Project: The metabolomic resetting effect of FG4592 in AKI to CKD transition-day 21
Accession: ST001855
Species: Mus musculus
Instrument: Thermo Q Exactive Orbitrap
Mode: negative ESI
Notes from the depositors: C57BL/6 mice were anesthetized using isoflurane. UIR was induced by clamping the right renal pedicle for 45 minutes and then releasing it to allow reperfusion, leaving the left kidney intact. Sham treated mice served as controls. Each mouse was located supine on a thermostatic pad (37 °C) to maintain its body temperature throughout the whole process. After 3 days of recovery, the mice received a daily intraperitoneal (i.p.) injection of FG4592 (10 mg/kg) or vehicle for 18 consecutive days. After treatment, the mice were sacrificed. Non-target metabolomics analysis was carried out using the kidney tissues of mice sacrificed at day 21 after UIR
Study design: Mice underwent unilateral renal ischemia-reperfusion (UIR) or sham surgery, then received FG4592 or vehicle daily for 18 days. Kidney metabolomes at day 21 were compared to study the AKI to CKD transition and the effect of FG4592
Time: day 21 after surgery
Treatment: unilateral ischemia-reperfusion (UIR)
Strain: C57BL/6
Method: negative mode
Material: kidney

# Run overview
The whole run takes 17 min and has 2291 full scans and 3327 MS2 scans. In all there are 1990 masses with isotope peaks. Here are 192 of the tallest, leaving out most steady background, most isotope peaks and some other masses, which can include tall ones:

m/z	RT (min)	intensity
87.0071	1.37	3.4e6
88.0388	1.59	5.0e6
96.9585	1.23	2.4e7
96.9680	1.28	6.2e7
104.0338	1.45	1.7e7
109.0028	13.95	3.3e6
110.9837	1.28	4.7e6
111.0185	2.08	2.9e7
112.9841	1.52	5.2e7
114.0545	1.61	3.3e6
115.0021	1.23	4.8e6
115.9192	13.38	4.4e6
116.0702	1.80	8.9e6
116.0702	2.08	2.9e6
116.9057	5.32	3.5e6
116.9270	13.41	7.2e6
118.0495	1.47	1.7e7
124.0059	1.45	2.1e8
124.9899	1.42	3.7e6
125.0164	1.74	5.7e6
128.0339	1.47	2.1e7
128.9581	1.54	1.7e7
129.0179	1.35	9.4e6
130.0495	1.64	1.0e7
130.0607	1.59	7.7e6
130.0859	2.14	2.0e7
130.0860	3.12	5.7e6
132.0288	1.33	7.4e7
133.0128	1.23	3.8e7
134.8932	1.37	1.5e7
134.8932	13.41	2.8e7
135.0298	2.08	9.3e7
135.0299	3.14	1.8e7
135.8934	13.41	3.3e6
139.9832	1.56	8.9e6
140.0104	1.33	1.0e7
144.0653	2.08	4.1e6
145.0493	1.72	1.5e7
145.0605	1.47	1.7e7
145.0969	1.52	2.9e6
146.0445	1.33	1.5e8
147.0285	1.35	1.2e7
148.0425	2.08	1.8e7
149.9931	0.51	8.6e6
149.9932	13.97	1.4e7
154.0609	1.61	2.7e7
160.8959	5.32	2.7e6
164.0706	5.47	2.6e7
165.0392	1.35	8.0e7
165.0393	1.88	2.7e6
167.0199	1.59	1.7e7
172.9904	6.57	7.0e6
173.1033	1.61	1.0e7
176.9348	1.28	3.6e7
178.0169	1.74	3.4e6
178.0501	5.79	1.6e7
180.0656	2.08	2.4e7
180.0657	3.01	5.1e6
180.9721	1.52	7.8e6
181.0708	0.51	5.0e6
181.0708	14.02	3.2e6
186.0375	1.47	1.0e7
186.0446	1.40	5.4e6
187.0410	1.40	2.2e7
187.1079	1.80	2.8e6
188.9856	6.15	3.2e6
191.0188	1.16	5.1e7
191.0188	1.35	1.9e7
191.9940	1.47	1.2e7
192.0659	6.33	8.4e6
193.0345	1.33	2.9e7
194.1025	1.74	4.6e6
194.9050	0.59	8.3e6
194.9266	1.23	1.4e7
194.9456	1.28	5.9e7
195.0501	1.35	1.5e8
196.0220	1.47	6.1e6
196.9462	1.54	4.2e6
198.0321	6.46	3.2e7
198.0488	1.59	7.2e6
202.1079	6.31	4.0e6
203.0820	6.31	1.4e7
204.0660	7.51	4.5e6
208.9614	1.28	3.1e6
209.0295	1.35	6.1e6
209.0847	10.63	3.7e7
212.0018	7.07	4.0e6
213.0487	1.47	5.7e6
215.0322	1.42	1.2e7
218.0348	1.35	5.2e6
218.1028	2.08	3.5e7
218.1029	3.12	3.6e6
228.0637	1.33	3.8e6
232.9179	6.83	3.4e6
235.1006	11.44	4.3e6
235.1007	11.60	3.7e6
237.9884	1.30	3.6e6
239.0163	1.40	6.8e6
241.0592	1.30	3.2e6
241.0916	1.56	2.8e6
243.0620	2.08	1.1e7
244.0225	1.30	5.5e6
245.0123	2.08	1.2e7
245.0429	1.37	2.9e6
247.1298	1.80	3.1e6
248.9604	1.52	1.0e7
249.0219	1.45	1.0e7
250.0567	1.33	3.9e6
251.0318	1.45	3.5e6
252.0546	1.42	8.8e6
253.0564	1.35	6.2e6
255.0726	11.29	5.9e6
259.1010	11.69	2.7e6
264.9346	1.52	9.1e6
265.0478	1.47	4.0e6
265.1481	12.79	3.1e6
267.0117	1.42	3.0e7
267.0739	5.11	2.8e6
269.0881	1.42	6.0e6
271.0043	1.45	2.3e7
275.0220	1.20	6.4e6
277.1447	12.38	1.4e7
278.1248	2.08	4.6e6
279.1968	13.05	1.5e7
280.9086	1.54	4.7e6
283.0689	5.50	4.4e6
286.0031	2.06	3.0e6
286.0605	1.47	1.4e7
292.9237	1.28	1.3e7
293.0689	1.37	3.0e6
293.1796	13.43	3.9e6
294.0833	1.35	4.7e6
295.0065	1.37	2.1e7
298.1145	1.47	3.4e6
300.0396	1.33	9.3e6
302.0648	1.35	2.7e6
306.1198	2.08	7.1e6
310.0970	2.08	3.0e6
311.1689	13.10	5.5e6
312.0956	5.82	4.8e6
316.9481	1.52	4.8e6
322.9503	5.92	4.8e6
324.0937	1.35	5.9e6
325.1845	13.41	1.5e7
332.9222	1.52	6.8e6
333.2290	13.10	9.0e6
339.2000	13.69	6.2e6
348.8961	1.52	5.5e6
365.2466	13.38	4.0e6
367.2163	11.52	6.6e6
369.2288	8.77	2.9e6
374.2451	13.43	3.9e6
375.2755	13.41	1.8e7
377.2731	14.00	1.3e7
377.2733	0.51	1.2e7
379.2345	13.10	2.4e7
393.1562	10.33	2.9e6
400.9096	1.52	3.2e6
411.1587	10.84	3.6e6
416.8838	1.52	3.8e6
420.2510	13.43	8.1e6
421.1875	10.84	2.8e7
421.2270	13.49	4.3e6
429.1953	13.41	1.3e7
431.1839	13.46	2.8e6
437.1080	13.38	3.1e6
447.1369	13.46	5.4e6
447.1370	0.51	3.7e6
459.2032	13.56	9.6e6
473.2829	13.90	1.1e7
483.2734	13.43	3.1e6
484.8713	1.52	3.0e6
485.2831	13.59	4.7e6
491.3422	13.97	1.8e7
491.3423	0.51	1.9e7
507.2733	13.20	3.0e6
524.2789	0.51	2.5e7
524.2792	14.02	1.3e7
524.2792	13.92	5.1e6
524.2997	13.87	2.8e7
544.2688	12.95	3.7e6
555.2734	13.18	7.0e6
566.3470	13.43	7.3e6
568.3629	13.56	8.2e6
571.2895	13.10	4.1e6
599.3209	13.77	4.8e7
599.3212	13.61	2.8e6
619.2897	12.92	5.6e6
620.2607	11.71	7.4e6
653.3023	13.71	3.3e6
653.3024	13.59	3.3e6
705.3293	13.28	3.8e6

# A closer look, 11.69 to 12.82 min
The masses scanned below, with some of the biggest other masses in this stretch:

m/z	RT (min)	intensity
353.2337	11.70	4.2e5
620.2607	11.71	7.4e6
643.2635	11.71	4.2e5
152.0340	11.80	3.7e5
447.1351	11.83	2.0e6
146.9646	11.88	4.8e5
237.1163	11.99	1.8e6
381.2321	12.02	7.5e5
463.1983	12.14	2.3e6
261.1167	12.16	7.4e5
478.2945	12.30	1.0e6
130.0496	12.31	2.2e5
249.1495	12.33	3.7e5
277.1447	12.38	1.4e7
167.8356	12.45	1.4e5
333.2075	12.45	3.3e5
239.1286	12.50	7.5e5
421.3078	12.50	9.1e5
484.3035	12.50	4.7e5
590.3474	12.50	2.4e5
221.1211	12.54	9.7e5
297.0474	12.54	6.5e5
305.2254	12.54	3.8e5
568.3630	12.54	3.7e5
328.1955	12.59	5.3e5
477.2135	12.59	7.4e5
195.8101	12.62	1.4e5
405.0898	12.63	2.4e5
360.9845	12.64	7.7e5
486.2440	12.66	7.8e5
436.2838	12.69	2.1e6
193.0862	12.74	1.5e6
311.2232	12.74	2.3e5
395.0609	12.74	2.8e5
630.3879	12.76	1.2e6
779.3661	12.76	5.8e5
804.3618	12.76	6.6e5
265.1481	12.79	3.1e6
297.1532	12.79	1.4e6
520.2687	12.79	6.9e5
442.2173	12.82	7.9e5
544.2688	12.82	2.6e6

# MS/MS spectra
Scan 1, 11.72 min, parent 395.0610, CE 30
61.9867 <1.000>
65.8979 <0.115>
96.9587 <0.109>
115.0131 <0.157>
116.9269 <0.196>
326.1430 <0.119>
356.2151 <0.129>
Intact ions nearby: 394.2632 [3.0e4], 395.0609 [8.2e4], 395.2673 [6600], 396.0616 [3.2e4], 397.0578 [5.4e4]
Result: Reads as inorganic or metal-containing ion. A better scan would help confirm this. Confidence 0.78.

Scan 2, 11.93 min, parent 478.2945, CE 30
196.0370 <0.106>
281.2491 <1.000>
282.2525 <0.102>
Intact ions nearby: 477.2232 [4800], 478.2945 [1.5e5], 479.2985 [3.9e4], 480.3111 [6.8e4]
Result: Lipid: LPE 18:1 (C23H46NO7P, [M-H]-).

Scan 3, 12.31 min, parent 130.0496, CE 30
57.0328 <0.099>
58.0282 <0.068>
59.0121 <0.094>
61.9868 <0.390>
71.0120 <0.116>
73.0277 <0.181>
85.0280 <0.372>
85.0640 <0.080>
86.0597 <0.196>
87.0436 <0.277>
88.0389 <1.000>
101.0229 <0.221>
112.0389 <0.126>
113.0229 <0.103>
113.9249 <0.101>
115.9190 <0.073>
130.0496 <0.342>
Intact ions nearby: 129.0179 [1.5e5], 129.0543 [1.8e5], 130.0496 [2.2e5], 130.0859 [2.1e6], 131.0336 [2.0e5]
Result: The ion is C5H8NO3-. Confidence 1.00.
Peak formulas, by exact mass:
- 130.0496 C5H8NO3- precursor
- 113.0229 C5H5O3- loss of NH3
- 112.0389 C5H6NO2- loss of H2O
- 101.0229 C4H5O3- loss of CH3N
- 88.0389 C3H6NO2- loss of C2H2O
- 87.0436 C4H7O2- loss of HNCO
- 86.0597 C4H8NO- loss of CO2
- 85.0280 C4H5O2- loss of CH3NO
- 73.0277 C3H5O2- loss of C2H3NO
- 71.0120 C3H3O2- loss of C2H5NO
- 59.0121 C2H3O2- loss of C3H5NO
- 58.0282 C2H4NO- loss of C3H4O2
- 57.0328 C3H5O- loss of C2H3NO2

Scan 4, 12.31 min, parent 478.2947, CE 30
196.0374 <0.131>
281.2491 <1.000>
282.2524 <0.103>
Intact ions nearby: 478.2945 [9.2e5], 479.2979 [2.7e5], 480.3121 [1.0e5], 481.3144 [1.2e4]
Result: The ion is C23H45NO7P-.

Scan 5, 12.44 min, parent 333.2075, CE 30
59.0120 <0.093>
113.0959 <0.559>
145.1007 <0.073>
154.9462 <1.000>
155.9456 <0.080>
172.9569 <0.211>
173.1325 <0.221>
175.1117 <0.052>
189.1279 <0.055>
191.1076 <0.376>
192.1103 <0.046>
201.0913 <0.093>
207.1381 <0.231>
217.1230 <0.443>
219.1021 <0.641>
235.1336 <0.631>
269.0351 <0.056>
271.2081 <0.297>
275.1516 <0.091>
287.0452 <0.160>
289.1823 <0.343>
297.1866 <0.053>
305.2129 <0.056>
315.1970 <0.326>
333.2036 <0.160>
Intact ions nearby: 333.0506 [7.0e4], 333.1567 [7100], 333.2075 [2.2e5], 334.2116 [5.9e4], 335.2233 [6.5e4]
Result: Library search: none. No confident formula. Losses from the precursor: H2O to 315.1970. Fragments with one fitting formula: 59.0120 C2H3O2-.

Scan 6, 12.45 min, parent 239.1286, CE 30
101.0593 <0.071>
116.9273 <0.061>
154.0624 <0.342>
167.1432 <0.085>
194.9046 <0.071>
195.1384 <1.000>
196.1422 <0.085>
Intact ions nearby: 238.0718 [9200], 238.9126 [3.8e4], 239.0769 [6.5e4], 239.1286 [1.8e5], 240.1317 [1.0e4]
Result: Ion C13H19O4-, likely [M-H]- of C13H20O4; structure open. Confidence 0.98.
Possible structures for C13H20O4 [M-H]- (probability):
- CC(C)CC(=O)C1=C(O)C(CC(C)C)OC1=O, p=7%
- CC(C)(C)C(=O)C1(O)OC(=O)C=C1C(C)(C)C (in silico), p=7%
- something else, p=86%
Peak formulas, by exact mass:
- 195.1384 C12H19O2- loss of CO2
- 167.1432 C11H19O- loss of C2O3
- 101.0593 C5H9O2-

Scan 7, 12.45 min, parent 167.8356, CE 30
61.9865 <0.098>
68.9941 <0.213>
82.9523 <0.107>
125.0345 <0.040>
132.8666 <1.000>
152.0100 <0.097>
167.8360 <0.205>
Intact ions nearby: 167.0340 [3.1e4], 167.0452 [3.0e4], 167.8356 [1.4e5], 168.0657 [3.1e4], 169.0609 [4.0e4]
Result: Reads as inorganic or metal-containing ion. Confidence 0.80.

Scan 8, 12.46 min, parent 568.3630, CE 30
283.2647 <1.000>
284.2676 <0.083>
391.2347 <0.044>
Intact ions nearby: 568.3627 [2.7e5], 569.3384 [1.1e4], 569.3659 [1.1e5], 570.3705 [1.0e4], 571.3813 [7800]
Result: The ion is C27H55NO9P-.

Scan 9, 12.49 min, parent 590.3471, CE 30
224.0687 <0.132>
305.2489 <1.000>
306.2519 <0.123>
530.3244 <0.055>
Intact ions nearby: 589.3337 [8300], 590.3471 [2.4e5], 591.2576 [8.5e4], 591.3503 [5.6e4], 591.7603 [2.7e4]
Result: Tentative composition C27H54NNaO9P-. Another ion of the same compound would help confirm this. Confidence 0.90.

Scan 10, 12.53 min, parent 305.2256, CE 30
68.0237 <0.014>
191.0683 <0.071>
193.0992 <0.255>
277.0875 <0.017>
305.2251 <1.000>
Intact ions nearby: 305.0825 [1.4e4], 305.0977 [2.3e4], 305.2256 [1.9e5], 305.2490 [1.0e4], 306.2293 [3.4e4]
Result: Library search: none. Tentative formulas, best first: C23H29- 0.64. Top candidate: [M-H]- of C23H30.

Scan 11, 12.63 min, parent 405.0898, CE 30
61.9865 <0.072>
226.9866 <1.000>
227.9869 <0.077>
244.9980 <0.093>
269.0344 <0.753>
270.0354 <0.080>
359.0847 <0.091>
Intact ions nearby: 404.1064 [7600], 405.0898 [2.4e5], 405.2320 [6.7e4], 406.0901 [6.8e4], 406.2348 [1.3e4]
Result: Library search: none. Tentative formulas, best first: C19H15F2N2O6- 0.09.

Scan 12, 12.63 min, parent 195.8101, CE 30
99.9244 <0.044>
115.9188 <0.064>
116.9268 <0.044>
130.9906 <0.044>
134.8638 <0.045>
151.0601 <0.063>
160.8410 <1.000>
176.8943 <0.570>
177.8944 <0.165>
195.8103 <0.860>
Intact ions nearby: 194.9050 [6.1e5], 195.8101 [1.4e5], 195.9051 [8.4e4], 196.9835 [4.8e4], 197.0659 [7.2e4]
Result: Reads as inorganic or metal-containing ion. Confidence 0.80. The spectrum may be mixed.

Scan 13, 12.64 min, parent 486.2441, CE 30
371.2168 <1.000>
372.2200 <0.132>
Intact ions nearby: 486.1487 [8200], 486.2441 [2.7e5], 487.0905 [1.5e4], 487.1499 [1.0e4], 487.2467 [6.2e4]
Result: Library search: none. Tentative formulas, best first: C22H36N3O9- 0.38.

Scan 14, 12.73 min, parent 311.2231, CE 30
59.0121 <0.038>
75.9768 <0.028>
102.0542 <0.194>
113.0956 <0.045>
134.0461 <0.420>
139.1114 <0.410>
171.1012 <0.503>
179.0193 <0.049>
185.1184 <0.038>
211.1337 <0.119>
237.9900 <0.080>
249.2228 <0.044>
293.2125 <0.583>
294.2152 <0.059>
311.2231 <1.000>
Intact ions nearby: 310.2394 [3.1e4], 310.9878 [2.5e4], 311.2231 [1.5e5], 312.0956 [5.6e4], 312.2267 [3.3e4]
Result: Tentative composition C18H31O4-. This spectrum alone may not be enough to confirm it.

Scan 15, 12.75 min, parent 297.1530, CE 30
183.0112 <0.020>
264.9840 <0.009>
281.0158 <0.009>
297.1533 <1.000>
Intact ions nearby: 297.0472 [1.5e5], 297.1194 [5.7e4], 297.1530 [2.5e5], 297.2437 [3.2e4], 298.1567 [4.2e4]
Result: Ion C16H25O3S-, likely [M-H]- of C16H26O3S; structure open. Confidence 0.91. Class: Benzene and substituted derivatives. A better scan would help confirm this.
Possible structures for C16H26O3S [M-H]- (probability):
- 4-decan-3-ylbenzenesulfonic acid, CCCCCCCC(CC)c1ccc(S(=O)(=O)O)cc1, p=7%
- 4-decan-2-ylbenzenesulfonic acid, CCCCCCCCC(C)c1ccc(S(=O)(=O)O)cc1, p=3%
- something else, p=90%
Peak formulas, by exact mass:
- 297.1533 C16H25O3S- precursor
- 183.0112 C8H7O3S-

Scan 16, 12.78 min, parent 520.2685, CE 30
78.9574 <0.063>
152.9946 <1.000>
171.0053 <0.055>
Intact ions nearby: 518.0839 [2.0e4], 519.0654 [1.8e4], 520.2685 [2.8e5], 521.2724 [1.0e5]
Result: [M-H]- of LPS 18:2, C24H44NO9P; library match, given at the level the spectrum supports.
Peak formulas, by exact mass:
- 152.9946 C3H6O5P-
- 78.9574 O3P-

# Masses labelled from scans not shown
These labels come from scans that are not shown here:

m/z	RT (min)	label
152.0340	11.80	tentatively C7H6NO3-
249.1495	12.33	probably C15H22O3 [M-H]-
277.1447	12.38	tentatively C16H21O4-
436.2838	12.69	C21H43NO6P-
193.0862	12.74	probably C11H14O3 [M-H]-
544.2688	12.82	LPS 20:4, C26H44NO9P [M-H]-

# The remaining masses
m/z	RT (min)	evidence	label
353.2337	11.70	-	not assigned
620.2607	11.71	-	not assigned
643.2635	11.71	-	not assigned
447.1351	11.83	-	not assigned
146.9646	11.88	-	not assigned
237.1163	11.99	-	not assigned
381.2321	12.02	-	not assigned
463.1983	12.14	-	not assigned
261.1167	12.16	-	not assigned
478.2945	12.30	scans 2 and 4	LPE 18:1, C23H46NO7P [M-H]-
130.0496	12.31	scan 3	C5H8NO3-
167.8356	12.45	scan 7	probably an inorganic or metal-containing ion
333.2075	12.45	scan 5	not assigned
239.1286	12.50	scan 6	probably C13H20O4 [M-H]-
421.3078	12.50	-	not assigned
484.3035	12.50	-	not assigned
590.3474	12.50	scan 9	tentatively C27H54NNaO9P-
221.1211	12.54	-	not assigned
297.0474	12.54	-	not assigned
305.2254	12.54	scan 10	not assigned
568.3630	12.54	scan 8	probably C27H55NO9P-
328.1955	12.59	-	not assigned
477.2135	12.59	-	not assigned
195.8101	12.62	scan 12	probably an inorganic or metal-containing ion
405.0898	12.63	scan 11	not assigned
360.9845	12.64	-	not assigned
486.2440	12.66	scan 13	not assigned
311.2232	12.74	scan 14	tentatively C18H31O4-
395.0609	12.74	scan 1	probably an inorganic or metal-containing ion
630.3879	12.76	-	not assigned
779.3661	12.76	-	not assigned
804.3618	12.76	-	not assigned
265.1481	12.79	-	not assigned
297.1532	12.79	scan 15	probably C16H26O3S [M-H]-
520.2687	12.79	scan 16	putatively LPS 18:2, C24H44NO9P [M-H]-
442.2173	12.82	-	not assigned